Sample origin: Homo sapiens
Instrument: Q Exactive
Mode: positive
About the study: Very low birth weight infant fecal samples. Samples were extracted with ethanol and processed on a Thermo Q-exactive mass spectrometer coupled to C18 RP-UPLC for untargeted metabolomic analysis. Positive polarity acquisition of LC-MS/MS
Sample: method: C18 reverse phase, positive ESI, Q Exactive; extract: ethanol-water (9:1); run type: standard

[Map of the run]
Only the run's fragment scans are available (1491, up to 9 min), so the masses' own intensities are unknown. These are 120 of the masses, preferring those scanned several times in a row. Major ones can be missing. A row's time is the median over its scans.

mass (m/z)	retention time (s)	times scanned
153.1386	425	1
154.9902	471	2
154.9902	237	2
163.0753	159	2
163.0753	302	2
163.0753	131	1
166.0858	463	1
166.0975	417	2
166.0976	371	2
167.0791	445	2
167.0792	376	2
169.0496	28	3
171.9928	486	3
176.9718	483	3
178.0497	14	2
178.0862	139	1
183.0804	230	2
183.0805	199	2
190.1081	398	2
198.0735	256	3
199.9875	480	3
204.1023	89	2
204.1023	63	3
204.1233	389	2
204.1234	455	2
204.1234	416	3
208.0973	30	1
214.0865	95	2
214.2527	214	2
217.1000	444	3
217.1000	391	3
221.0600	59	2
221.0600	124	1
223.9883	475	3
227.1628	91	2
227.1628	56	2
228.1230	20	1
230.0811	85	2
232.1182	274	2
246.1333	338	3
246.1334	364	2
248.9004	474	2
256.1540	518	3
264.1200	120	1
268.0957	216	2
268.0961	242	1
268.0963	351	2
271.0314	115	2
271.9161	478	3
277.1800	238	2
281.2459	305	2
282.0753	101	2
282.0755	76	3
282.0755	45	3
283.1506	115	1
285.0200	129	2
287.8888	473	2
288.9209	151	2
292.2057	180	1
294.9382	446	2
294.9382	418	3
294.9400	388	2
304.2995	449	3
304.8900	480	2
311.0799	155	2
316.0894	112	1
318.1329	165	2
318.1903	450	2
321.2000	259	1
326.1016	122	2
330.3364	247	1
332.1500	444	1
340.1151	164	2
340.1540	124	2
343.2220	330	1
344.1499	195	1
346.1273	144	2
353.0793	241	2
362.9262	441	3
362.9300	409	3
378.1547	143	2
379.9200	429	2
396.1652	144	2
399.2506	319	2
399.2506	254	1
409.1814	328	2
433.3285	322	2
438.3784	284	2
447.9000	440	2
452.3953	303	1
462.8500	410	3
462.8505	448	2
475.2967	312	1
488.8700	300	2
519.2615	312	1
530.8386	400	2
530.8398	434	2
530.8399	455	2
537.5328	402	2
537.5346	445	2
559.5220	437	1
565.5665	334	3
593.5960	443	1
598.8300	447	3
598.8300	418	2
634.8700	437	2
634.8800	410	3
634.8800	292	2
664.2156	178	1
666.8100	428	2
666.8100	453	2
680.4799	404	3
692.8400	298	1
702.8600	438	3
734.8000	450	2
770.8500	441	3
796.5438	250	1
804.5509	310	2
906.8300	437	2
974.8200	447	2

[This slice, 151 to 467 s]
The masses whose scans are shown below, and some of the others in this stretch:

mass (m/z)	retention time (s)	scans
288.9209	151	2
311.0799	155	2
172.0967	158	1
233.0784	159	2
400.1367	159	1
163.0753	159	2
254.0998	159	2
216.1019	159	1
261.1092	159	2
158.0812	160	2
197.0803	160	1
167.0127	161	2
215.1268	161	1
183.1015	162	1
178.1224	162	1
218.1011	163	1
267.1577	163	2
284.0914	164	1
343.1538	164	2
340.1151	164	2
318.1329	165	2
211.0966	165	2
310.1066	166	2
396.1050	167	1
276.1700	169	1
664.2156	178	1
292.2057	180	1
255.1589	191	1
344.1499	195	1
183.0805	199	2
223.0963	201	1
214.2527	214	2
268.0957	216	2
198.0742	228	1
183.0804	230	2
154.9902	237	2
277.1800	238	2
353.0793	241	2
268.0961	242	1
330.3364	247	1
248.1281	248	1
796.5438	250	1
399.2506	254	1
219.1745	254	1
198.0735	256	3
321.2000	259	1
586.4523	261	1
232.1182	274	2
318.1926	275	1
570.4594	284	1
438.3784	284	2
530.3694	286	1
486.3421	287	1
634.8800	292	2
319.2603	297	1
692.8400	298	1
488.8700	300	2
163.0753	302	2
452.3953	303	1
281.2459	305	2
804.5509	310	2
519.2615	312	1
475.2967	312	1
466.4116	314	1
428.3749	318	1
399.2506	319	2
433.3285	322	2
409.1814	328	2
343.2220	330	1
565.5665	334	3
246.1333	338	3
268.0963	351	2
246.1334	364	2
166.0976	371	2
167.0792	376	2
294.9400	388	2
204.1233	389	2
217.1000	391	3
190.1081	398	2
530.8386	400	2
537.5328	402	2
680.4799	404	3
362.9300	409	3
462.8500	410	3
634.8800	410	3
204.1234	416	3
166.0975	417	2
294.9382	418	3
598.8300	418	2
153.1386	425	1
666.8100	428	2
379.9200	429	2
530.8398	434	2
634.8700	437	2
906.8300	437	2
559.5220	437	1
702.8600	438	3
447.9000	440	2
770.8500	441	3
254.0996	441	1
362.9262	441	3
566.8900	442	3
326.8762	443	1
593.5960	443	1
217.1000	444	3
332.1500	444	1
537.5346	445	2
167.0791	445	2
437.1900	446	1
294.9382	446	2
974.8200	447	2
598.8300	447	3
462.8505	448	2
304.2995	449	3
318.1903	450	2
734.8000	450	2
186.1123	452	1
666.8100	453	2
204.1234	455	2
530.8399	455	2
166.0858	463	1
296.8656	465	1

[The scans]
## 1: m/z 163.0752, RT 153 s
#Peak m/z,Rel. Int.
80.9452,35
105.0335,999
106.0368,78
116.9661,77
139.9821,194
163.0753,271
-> The ion is C10H11O2+. May be an in-source fragment. Confidence 1.00.
Peak formulas, by exact mass:
  105.0335 C7H5O+
  163.0753 C10H11O2+ (precursor)

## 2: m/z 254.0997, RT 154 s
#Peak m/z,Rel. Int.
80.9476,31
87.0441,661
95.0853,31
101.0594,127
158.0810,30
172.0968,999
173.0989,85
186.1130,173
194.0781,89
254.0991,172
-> Tentatively 2-[acetyl(2-acetyloxyethyl)amino]ethyl acetate, CC(=O)OCCN(CCOC(C)=O)C(C)=O (C10H17NO5, [M+Na]+). Confidence 0.63. Class: Carboxylic acids and derivatives.
Possible structures for C10H17NO5 [M+Na]+ (probability):
  2-[acetyl(2-acetyloxyethyl)amino]ethyl acetate, CC(=O)OCCN(CCOC(C)=O)C(C)=O, p=0.63
  not listed, p=0.37
Peak formulas, by exact mass:
  87.0441 C4H7O2+
  101.0594 C5H9O2+
  172.0968 C8H14NO3+
  186.1130 C9H16NO3+
  194.0781 C8H13NNaO3+
  254.0991 C10H17NNaO5+ (precursor)

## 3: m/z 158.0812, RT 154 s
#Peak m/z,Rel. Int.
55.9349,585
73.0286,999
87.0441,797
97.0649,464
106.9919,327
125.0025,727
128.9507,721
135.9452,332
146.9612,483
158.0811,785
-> Ion formula probably C7H12NO3+. Much of the strong signal is not assigned to this ion.

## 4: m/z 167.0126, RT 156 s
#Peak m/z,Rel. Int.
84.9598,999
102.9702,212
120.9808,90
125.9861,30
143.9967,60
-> Likely calcium adduct ion: CaC5H7N2O2+. Confidence 0.89.

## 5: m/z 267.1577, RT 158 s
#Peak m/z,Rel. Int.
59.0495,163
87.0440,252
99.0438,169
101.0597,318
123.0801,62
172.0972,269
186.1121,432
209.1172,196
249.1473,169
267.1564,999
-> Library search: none. Formula: undetermined. Precursor loses H2O to 249.1473. By mass alone: 87.0440 C4H7O2+, 59.0495 C3H7O+.

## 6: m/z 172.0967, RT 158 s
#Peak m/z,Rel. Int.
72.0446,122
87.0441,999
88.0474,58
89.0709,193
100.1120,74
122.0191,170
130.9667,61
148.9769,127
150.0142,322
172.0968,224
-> Ion formula probably C8H14NO3+. Confidence 0.72.
Peak formulas, by exact mass:
  72.0446 C3H6NO+
  87.0441 C4H7O2+
  100.1120 C6H14N+
  172.0968 C8H14NO3+ (precursor)

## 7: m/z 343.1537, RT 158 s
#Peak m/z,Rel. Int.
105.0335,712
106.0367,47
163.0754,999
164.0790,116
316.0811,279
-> Tentatively Di(propylene glycol) dibenzoate, CC(COCC(C)OC(=O)c1ccccc1)OC(=O)c1ccccc1 (C20H22O5, [M+H]+). Confidence 0.60. Class: Benzene and substituted derivatives.
Possible structures for C20H22O5 [M+H]+ (probability):
  Di(propylene glycol) dibenzoate, CC(COCC(C)OC(=O)c1ccccc1)OC(=O)c1ccccc1, p=0.60
  2-(2-benzoyloxypropoxy)propyl benzoate, CC(COC(=O)c1ccccc1)OCC(C)OC(=O)c1ccccc1, p=0.11
  3-(3-benzoyloxypropoxy)propyl benzoate, O=C(OCCCOCCCOC(=O)c1ccccc1)c1ccccc1, p=0.10
  2-(1-benzoyloxypropan-2-yloxy)propyl benzoate, CC(COC(=O)c1ccccc1)OC(C)COC(=O)c1ccccc1, p=0.09
  not listed, p=0.10
Peak formulas, by exact mass:
  105.0335 C7H5O+
  163.0754 C10H11O2+

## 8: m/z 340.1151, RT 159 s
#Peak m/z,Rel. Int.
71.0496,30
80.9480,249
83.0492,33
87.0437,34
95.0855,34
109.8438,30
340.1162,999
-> Ion formula probably C17H19NNaO5+. This ion alone may not settle the call.

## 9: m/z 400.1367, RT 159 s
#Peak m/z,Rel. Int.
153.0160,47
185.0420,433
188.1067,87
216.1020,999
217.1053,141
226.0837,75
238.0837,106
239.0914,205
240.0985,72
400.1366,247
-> Likely formula C19H23NO7 ([M+Na]+, ion C19H23NNaO7+). Confidence 0.85.
Peak formulas, by exact mass:
  153.0160 C5H6NaO4+
  185.0420 C6H10NaO5+
  188.1067 C12H14NO+
  216.1020 C13H14NO2+
  226.0837 C12H13NNaO2+
  238.0837 C13H13NNaO2+
  239.0914 C12H15O5+
  240.0985 C13H15NNaO2+
  400.1366 C19H23NNaO7+ (precursor)

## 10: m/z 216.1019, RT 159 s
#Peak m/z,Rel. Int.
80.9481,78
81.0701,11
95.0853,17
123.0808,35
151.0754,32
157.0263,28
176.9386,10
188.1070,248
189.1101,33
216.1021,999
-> Likely formula C13H13NO2 ([M+H]+, ion C13H14NO2+). Confidence 0.75.
Peak formulas, by exact mass:
  81.0701 C6H9+
  95.0853 C7H11+
  123.0808 C8H11O+
  151.0754 C9H11O2+
  188.1070 C12H14NO+
  216.1021 C13H14NO2+ (precursor)

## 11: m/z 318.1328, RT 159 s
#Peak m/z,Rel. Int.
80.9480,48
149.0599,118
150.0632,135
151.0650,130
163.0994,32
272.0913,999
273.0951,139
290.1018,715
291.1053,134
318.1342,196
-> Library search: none. Tentative formulas, best first: C17H20NO5+, score 0.74. If right, neutral C17H19NO5, [M+H]+. Under C17H20NO5+: assigned ions: 290.1018 C15H16NO5+, 272.0913 C15H14NO4+, 149.0599 C9H9O2+. Precursor loses C2H4 to 290.1018, C2H6O to 272.0913.

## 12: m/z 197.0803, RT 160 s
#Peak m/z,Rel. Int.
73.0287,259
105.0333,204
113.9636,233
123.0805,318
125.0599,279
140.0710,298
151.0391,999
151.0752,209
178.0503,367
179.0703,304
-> Likely formula C10H12O4 ([M+H]+, ion C10H13O4+). Confidence 0.81.
Possible structures for C10H12O4 [M+H]+ (probability):
  Cantharidin, CC12C(=O)OC(=O)C1(C)C1CCC2O1, p=0.09
  beta-Hydroxypropiovanillone, COc1cc(C(=O)CCO)ccc1O, p=0.05
  not listed, p=0.86
Peak formulas, by exact mass:
  73.0287 C3H5O2+
  105.0333 C7H5O+
  123.0805 C8H11O+
  125.0599 C7H9O2+
  151.0391 C8H7O3+
  151.0752 C9H11O2+
  179.0703 C10H11O3+

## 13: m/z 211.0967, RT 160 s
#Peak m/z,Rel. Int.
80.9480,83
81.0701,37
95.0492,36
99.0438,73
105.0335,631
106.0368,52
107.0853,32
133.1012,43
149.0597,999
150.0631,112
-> [M+H]+ of C11H14O4; a weak lead is 2-(2-Hydroxyethoxy)ethyl benzoate, O=C(OCCOCCO)c1ccccc1 or something close to it. Confidence 0.52. Class: Benzene and substituted derivatives.
Possible structures for C11H14O4 [M+H]+ (probability):
  2-(2-Hydroxyethoxy)ethyl benzoate, O=C(OCCOCCO)c1ccccc1, p=0.43
  not listed, p=0.57
Peak formulas, by exact mass:
  99.0438 C5H7O2+
  105.0335 C7H5O+
  133.1012 C10H13+
  149.0597 C9H9O2+

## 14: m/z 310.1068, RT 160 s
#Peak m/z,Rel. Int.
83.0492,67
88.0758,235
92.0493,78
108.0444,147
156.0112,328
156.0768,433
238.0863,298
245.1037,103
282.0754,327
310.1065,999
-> Ion formula probably C18H16NO4+.

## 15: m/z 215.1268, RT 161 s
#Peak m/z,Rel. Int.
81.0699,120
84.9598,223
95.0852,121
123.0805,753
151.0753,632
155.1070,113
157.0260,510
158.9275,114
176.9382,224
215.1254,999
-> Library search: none. Formula: undetermined. By mass alone: 95.0852 C7H11+, 81.0699 C6H9+.

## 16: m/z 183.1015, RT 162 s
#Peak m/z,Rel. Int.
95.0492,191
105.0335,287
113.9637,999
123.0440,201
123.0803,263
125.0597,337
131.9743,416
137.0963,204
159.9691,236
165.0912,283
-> Likely formula C10H14O3 ([M+H]+, ion C10H15O3+). Confidence 0.80.
Peak formulas, by exact mass:
  95.0492 C6H7O+
  105.0335 C7H5O+
  123.0440 C7H7O2+
  123.0803 C8H11O+
  125.0597 C7H9O2+
  137.0963 C9H13O+
  165.0912 C10H13O2+

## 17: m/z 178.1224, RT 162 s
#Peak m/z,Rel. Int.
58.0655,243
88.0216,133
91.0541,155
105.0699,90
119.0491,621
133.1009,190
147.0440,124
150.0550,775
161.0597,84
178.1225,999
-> Likely formula C11H15NO ([M+H]+, ion C11H16NO+). Confidence 0.74.
Peak formulas, by exact mass:
  58.0655 C3H8N+
  91.0541 C7H7+
  105.0699 C8H9+
  119.0491 C8H7O+
  133.1009 C10H13+
  178.1225 C11H16NO+ (precursor)

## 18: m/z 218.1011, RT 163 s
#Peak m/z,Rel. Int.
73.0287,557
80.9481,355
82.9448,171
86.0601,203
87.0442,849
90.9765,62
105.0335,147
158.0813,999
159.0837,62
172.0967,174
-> Likely formula C9H15NO5 ([M+H]+, ion C9H16NO5+). Confidence 0.82.
Peak formulas, by exact mass:
  73.0287 C3H5O2+
  86.0601 C4H8NO+
  87.0442 C4H7O2+
  105.0335 C7H5O+
  158.0813 C7H12NO3+
  172.0967 C8H14NO3+

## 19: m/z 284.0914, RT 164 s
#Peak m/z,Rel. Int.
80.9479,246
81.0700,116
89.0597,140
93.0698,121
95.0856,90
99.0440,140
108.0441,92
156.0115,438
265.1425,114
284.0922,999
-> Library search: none. Formula: undetermined. By mass alone: 95.0856 C7H11+, 93.0698 C7H9+, 89.0597 C4H9O2+, 81.0700 C6H9+. Possible markers: 89.0597 (polyethylene glycol unit).

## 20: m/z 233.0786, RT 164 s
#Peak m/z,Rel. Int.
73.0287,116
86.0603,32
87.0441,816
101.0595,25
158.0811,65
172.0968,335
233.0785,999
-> Likely formula C11H14O4 ([M+Na]+, ion C11H14NaO4+). This scan alone may not settle the call. Confidence 0.85.
Possible structures for C11H14O4 [M+Na]+ (probability):
  COc1ccc(CCC(=O)O)cc1OC, p=0.11
  not listed, p=0.89
Peak formulas, by exact mass:
  73.0287 C3H5O2+
  87.0441 C4H7O2+
  233.0785 C11H14NaO4+ (precursor)

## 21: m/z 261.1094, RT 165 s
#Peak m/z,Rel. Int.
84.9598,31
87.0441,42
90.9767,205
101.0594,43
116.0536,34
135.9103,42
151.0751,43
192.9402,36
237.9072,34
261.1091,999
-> Ion formula probably C13H18NaO4+. This ion alone may not settle the call.

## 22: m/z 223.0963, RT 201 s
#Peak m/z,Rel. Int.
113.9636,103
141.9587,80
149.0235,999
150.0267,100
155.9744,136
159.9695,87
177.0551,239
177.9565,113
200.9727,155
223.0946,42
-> [M+H]+ of C12H14O4: Diethyl phthalate, CCOC(=O)c1ccccc1C(=O)OCC. Confidence 0.93. Class: Benzene and substituted derivatives.
Possible structures for C12H14O4 [M+H]+ (probability):
  Diethyl phthalate, CCOC(=O)c1ccccc1C(=O)OCC, p=0.93
  not listed, p=0.07
Peak formulas, by exact mass:
  149.0235 C8H5O3+
  177.0551 C10H9O3+
  223.0946 C12H15O4+ (precursor)

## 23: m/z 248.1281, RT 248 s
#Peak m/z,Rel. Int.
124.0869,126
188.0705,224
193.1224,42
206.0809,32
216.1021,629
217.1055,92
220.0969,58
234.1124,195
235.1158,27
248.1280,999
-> Likely formula C14H17NO3 ([M+H]+, ion C14H18NO3+). Confidence 0.90.
Peak formulas, by exact mass:
  188.0705 C11H10NO2+
  193.1224 C12H17O2+
  206.0809 C11H12NO3+
  216.1021 C13H14NO2+
  220.0969 C12H14NO3+
  234.1124 C13H16NO3+
  248.1280 C14H18NO3+ (precursor)

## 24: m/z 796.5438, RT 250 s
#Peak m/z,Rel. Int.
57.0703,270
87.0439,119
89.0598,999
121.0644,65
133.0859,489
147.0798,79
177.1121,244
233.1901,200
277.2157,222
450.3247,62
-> Likely formula C40H74O14 ([M+NH4]+, ion C40H78NO14+). Confidence 0.94. Class: Benzene and substituted derivatives.
Possible structures for C40H74O14 [M+NH4]+ (probability):
  Triton X-100.13, CC(C)(C)CC(C)(C)c1ccc(OCCOCCOCCOCCOCCOCCOCCOCCOCCOCCOCCOCCOCCO)cc1, p=0.48
  CCCCCCCCc1ccc(OCCOCCOCCOCCOCCOCCOCCOCCOCCOCCOCCOCCOCCO)cc1, p=0.15
  not listed, p=0.37
Peak formulas, by exact mass:
  57.0703 C4H9+
  87.0439 C4H7O2+
  89.0598 C4H9O2+
  121.0644 C8H9O+
  133.0859 C6H13O3+
  147.0798 C10H11O+
  177.1121 C8H17O4+
  233.1901 C16H25O+
  277.2157 C18H29O2+

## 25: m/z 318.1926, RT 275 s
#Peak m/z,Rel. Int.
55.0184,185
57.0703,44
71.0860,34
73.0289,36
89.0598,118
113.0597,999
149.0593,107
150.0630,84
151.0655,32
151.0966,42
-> Likely formula C15H24O6 ([M+NH4]+, ion C15H28NO6+). Confidence 0.87.
Possible structures for C15H24O6 [M+NH4]+ (probability):
  C=CC(=O)OCC(C)OCC(C)OC(C)COC(=O)C=C, p=0.31
  2-[2-(2-prop-2-enoyloxypropoxy)propoxy]propyl prop-2-enoate, C=CC(=O)OCC(C)OCC(C)OCC(C)OC(=O)C=C, p=0.25
  C=CC(=O)OC(C)COCC(C)OCC(C)OC(=O)C=C, p=0.05
  3-[3-(3-prop-2-enoyloxypropoxy)propoxy]propyl prop-2-enoate, C=CC(=O)OCCCOCCCOCCCOC(=O)C=C, p=0.04
  not listed, p=0.35
Peak formulas, by exact mass:
  55.0184 C3H3O+
  57.0703 C4H9+
  89.0598 C4H9O2+
  113.0597 C6H9O2+
  149.0593 C9H9O2+
  151.0966 C6H15O4+

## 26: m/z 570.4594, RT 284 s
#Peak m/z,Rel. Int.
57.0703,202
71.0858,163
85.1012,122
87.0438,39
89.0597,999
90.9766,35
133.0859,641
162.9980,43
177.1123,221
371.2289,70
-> Likely formula C29H60O9 ([M+NH4]+, ion C29H64NO9+). Confidence 0.93. Class: Organooxygen compounds.
Possible structures for C29H60O9 [M+NH4]+ (probability):
  CCCCCCCCCCCC(C)OCCOCCOCCOCCOCCOCCOCCOCCO, p=0.26
  CCCCCCCCCCCCCOCCOCCOCCOCCOCCOCCOCCOCCO, p=0.14
  CCCCCCCCCCC(CC)OCCOCCOCCOCCOCCOCCOCCOCCO (in silico), p=0.04
  CCCCCCC(CCCCCC)OCCOCCOCCOCCOCCOCCOCCOCCO (in silico), p=0.03
  not listed, p=0.53
Peak formulas, by exact mass:
  57.0703 C4H9+
  71.0858 C5H11+
  85.1012 C6H13+
  89.0597 C4H9O2+
  133.0859 C6H13O3+
  177.1123 C8H17O4+
  371.2289 C16H35O9+

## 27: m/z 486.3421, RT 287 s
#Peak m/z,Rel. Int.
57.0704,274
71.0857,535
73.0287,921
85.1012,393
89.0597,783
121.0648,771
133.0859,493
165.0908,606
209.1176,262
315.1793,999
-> Likely formula C26H44O7 ([M+NH4]+, ion C26H48NO7+). Confidence 0.81.
Peak formulas, by exact mass:
  57.0704 C4H9+
  71.0857 C5H11+
  73.0287 C3H5O2+
  85.1012 C6H13+
  121.0648 C8H9O+
  165.0908 C10H13O2+
  209.1176 C12H17O3+
  315.1793 C16H27O6+

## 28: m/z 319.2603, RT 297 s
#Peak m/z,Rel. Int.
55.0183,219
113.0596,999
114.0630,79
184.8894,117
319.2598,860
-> The ion is C19H36NaO2+. This ion alone may not settle the call. Confidence 0.95.
Peak formulas, by exact mass:
  55.0183 C3H3O+
  113.0596 C6H9O2+
  319.2598 C19H36NaO2+ (precursor)

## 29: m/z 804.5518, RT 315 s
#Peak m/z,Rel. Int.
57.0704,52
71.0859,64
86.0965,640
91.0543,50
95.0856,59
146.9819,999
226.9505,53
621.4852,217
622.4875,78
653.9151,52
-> Likely formula C44H80NO8P ([M+Na]+, ion C44H80NNaO8P+). Confidence 0.90. Class: Glycerophospholipids.
Peak formulas, by exact mass:
  57.0704 C4H9+
  71.0859 C5H11+
  86.0965 C5H12N+
  91.0543 C7H7+
  95.0856 C7H11+
  146.9819 C2H5NaO4P+

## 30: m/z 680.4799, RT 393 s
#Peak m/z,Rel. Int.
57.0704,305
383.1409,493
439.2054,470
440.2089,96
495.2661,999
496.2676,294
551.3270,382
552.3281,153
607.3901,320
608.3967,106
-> [M+NH4]+ of C42H63O4P, probably Tris(2,4-di-tert-butylphenyl)phosphate, CC(C)(C)c1ccc(OP(=O)(Oc2ccc(C(C)(C)C)cc2C(C)(C)C)Oc2ccc(C(C)(C)C)cc2C(C)(C)C)c(C(C)(C)C)c1. Confidence 0.84. Class: Organic phosphoric acids and derivatives.
Possible structures for C42H63O4P [M+NH4]+ (probability):
  Tris(2,4-di-tert-butylphenyl)phosphate, CC(C)(C)c1ccc(OP(=O)(Oc2ccc(C(C)(C)C)cc2C(C)(C)C)Oc2ccc(C(C)(C)C)cc2C(C)(C)C)c(C(C)(C)C)c1, p=0.84
  not listed, p=0.16
Peak formulas, by exact mass:
  57.0704 C4H9+ from *C(C)(C)C
  383.1409 C22H24O4P+
  439.2054 C26H32O4P+
  495.2661 C30H40O4P+
  551.3270 C34H48O4P+
  607.3901 C38H56O4P+
  608.3967 C38H57O4P+•

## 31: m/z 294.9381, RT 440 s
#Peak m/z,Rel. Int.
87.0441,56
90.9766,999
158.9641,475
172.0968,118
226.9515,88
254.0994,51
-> Reads as salt cluster ion. Confidence 0.80.

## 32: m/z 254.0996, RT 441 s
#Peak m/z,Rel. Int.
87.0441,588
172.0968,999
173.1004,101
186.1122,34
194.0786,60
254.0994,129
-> Tentatively 2-[acetyl(2-acetyloxyethyl)amino]ethyl acetate, CC(=O)OCCN(CCOC(C)=O)C(C)=O (C10H17NO5, [M+Na]+). Confidence 0.65. Class: Carboxylic acids and derivatives.
Possible structures for C10H17NO5 [M+Na]+ (probability):
  2-[acetyl(2-acetyloxyethyl)amino]ethyl acetate, CC(=O)OCCN(CCOC(C)=O)C(C)=O, p=0.65
  not listed, p=0.35
Peak formulas, by exact mass:
  87.0441 C4H7O2+
  172.0968 C8H14NO3+
  194.0786 C8H13NNaO3+
  254.0994 C10H17NNaO5+ (precursor)

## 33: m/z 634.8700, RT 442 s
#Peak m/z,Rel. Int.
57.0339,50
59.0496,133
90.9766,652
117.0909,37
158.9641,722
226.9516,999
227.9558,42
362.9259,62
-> Reads as inorganic or metal-containing ion. Confidence 0.80.

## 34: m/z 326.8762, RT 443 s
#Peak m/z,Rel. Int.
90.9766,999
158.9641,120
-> Reads as inorganic or metal-containing ion. Confidence 0.80.

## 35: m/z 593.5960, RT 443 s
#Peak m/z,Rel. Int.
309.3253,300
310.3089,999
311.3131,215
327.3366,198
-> Likely CCCCCCCCCCCCCCCCCC(=O)NCCNC(=O)CCCCCCCCCCCCCCCCC or a close isomer (C38H76N2O2, [M+H]+). Confidence 0.75. Class: Fatty Acyls.
Peak formulas, by exact mass:
  309.3253 C20H41N2+
  310.3089 C20H40NO+
  327.3366 C20H43N2O+

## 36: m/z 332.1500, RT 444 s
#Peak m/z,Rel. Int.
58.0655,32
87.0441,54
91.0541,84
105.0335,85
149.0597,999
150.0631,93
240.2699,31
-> Likely Diethylene glycol dibenzoate, O=C(OCCOCCOC(=O)c1ccccc1)c1ccccc1 or a close isomer (C18H18O5, [M+NH4]+). Confidence 0.88. Class: Benzene and substituted derivatives.
Possible structures for C18H18O5 [M+NH4]+ (probability):
  Diethylene glycol dibenzoate, O=C(OCCOCCOC(=O)c1ccccc1)c1ccccc1, p=0.48
  not listed, p=0.52
Peak formulas, by exact mass:
  87.0441 C4H7O2+
  91.0541 C7H7+
  105.0335 C7H5O+
  149.0597 C9H9O2+

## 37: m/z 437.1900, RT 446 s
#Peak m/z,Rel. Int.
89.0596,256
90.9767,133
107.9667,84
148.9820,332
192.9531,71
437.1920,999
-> Ion formula probably C24H30NaO6+. This scan alone may not settle the call.

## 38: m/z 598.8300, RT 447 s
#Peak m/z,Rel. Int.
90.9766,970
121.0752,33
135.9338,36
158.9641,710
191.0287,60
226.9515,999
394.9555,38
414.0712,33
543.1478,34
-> Reads as inorganic or metal-containing ion. Confidence 0.80.

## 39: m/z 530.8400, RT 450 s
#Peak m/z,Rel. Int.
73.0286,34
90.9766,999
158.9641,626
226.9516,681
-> Likely salt cluster ion: C5H9O12Cl2Na7K+. Confidence 0.85.

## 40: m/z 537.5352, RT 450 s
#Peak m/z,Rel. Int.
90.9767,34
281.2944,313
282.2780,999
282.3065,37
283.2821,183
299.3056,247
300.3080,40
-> [M+H]+ of C34H68N2O2; a weak lead is N-[2-(hexadecanoylamino)ethyl]hexadecanamide, CCCCCCCCCCCCCCCC(=O)NCCNC(=O)CCCCCCCCCCCCCCC or something close to it. Confidence 0.68. Class: Fatty Acyls.
Peak formulas, by exact mass:
  281.2944 C18H37N2+
  282.2780 C18H36NO+
  299.3056 C18H39N2O+

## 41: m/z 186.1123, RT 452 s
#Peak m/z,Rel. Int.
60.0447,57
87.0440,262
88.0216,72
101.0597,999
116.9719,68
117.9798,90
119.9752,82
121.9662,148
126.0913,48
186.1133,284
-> Ion formula probably C9H16NO3+. Confidence 0.63.
Peak formulas, by exact mass:
  60.0447 C2H6NO+
  87.0440 C4H7O2+
  101.0597 C5H9O2+
  126.0913 C7H12NO+
  186.1133 C9H16NO3+ (precursor)

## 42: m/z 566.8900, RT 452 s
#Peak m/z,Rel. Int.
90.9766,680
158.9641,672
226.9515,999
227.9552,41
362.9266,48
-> Reads as salt cluster ion. Confidence 0.80.

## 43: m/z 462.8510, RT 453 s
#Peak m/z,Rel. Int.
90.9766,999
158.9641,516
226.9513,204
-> Likely salt cluster ion: C4H8O10Cl2Na6K+. Confidence 0.87.

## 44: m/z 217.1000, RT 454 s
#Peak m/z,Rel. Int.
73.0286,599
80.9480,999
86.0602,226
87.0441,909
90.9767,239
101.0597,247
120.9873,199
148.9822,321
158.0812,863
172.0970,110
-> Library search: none. Formula: undetermined. By mass alone: 87.0441 C4H7O2+, 86.0602 C4H8NO+, 73.0286 C3H5O2+.

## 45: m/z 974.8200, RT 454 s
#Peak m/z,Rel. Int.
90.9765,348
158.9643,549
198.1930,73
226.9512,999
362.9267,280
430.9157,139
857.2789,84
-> Reads as salt cluster ion. Confidence 0.88.

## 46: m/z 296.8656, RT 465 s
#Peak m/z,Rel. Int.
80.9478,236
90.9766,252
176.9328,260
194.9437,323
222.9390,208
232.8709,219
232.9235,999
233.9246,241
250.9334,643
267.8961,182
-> Ion formula probably C8H3BrNaO2S2+. Much of the strong signal is not assigned to this ion.

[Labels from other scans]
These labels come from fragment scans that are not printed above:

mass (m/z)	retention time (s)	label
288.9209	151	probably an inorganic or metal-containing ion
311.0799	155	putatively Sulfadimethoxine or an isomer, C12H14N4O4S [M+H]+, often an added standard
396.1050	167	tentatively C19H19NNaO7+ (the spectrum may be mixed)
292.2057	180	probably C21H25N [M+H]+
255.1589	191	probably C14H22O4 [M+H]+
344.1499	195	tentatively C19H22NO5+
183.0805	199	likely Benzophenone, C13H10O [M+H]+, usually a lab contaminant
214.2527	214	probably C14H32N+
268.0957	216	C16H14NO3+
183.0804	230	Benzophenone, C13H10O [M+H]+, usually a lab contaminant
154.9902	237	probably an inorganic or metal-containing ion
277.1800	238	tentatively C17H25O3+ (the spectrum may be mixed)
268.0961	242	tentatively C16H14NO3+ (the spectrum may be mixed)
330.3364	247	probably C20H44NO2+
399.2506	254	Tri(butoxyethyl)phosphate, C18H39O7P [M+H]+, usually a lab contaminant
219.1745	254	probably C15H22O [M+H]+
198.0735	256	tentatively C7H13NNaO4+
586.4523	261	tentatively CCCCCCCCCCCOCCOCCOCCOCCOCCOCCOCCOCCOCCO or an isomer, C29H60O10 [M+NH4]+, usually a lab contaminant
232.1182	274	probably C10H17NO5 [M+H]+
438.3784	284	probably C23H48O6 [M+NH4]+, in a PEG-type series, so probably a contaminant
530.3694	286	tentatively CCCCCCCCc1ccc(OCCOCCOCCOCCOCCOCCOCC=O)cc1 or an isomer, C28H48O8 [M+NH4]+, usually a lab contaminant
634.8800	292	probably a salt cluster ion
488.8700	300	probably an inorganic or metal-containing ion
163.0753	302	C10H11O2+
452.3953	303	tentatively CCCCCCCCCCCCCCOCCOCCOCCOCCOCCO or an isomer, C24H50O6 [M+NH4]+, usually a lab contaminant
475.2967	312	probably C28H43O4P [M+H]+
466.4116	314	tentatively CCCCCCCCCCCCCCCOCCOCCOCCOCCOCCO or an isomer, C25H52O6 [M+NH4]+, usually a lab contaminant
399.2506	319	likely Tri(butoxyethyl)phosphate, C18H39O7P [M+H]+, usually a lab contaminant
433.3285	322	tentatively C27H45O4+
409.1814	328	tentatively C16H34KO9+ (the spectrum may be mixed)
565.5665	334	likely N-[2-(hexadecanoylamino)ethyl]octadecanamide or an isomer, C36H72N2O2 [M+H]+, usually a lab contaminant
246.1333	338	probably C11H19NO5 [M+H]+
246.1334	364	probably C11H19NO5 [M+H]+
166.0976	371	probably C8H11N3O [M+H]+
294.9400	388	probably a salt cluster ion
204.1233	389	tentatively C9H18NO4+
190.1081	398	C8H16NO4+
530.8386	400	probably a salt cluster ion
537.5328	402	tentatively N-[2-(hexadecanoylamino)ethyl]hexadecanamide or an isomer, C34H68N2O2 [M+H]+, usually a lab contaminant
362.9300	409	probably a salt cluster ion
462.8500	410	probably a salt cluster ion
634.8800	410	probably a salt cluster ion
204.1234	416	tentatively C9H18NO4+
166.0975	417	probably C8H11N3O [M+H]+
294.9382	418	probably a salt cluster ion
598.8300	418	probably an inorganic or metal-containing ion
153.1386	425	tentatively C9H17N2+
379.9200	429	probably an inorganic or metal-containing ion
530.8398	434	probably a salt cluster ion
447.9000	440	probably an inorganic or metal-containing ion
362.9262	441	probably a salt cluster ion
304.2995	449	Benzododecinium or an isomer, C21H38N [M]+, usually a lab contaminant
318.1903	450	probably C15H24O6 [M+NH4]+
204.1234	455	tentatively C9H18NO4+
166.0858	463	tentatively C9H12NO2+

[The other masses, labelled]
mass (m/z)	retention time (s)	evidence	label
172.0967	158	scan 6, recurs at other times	tentatively C8H14NO3+ (perhaps background, or a peak's tail)
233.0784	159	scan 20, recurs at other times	probably C11H14O4 [M+Na]+ (perhaps background, or a peak's tail)
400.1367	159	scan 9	probably C19H23NO7 [M+Na]+
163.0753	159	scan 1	C10H11O2+
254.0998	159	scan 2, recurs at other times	tentatively 2-[acetyl(2-acetyloxyethyl)amino]ethyl acetate, C10H17NO5 [M+Na]+, usually a lab contaminant (perhaps background, or a peak's tail)
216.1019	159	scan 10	probably C13H13NO2 [M+H]+
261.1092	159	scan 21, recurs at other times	tentatively C13H18NaO4+ (perhaps background, or a peak's tail)
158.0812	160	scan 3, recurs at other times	tentatively C7H12NO3+ (the spectrum may be mixed) (perhaps background, or a peak's tail)
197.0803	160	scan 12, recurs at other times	probably C10H12O4 [M+H]+ (perhaps background, or a peak's tail)
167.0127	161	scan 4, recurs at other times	probably a calcium adduct ion (perhaps background, or a peak's tail)
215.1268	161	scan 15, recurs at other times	unknown (perhaps background, or a peak's tail)
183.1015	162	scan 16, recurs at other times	probably C10H14O3 [M+H]+ (perhaps background, or a peak's tail)
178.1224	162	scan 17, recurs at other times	probably C11H15NO [M+H]+ (perhaps background, or a peak's tail)
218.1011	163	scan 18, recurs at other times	probably C9H15NO5 [M+H]+ (perhaps background, or a peak's tail)
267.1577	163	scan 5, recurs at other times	unknown (perhaps background, or a peak's tail)
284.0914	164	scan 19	unknown
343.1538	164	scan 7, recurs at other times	tentatively Di(propylene glycol) dibenzoate, C20H22O5 [M+H]+, usually a lab contaminant (perhaps background, or a peak's tail)
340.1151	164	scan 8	tentatively C17H19NNaO5+
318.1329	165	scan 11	unknown
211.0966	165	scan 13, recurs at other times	tentatively 2-(2-Hydroxyethoxy)ethyl benzoate or an isomer, C11H14O4 [M+H]+, usually a lab contaminant (perhaps background, or a peak's tail)
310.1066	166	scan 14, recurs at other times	tentatively C18H16NO4+ (perhaps background, or a peak's tail)
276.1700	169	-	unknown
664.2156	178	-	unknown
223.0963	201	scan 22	Diethyl phthalate, C12H14O4 [M+H]+, usually a lab contaminant
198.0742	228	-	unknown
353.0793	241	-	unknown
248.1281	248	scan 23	probably C14H17NO3 [M+H]+
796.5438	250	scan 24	probably C40H74O14 [M+NH4]+
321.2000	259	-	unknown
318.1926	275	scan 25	probably C15H24O6 [M+NH4]+
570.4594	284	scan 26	probably C29H60O9 [M+NH4]+, in a PEG-type series, so probably a contaminant
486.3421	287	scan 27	probably C26H44O7 [M+NH4]+, in a PEG-type series, so probably a contaminant
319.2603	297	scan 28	probably C19H36NaO2+
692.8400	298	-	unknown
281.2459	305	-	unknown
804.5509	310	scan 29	probably C44H80NO8P [M+Na]+
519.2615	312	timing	probably [M+2Na-H]+ of the molecule that gives 475.2967 (C28H43O4P)
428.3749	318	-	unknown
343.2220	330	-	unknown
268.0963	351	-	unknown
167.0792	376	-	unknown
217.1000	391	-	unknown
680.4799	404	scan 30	likely Tris(2,4-di-tert-butylphenyl)phosphate, C42H63O4P [M+NH4]+, usually a lab contaminant
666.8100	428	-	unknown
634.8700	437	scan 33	probably an inorganic or metal-containing ion
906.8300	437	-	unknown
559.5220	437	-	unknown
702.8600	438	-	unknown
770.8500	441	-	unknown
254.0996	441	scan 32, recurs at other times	tentatively 2-[acetyl(2-acetyloxyethyl)amino]ethyl acetate, C10H17NO5 [M+Na]+, usually a lab contaminant (perhaps background, or a peak's tail)
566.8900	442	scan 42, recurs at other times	probably a salt cluster ion (perhaps background, or a peak's tail)
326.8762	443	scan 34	probably an inorganic or metal-containing ion
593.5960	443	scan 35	likely CCCCCCCCCCCCCCCCCC(=O)NCCNC(=O)CCCCCCCCCCCCCCCCC or an isomer, C38H76N2O2 [M+H]+, usually a lab contaminant
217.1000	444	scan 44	unknown
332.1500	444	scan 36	likely Diethylene glycol dibenzoate or an isomer, C18H18O5 [M+NH4]+, usually a lab contaminant
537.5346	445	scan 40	tentatively N-[2-(hexadecanoylamino)ethyl]hexadecanamide or an isomer, C34H68N2O2 [M+H]+, usually a lab contaminant
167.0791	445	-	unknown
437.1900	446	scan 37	tentatively C24H30NaO6+
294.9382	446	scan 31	probably a salt cluster ion
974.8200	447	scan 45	probably a salt cluster ion
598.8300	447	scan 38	probably an inorganic or metal-containing ion
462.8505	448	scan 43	probably a salt cluster ion
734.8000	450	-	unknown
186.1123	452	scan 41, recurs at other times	tentatively C9H16NO3+ (perhaps background, or a peak's tail)
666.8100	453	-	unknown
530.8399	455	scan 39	probably a salt cluster ion
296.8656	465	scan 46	tentatively C8H3BrNaO2S2+ (the spectrum may be mixed)

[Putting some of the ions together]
- At 312 s, 2 masses probably come from one molecule, C28H43O4P: 475.2967 [M+H]+ and 519.2615 [M+2Na-H]+.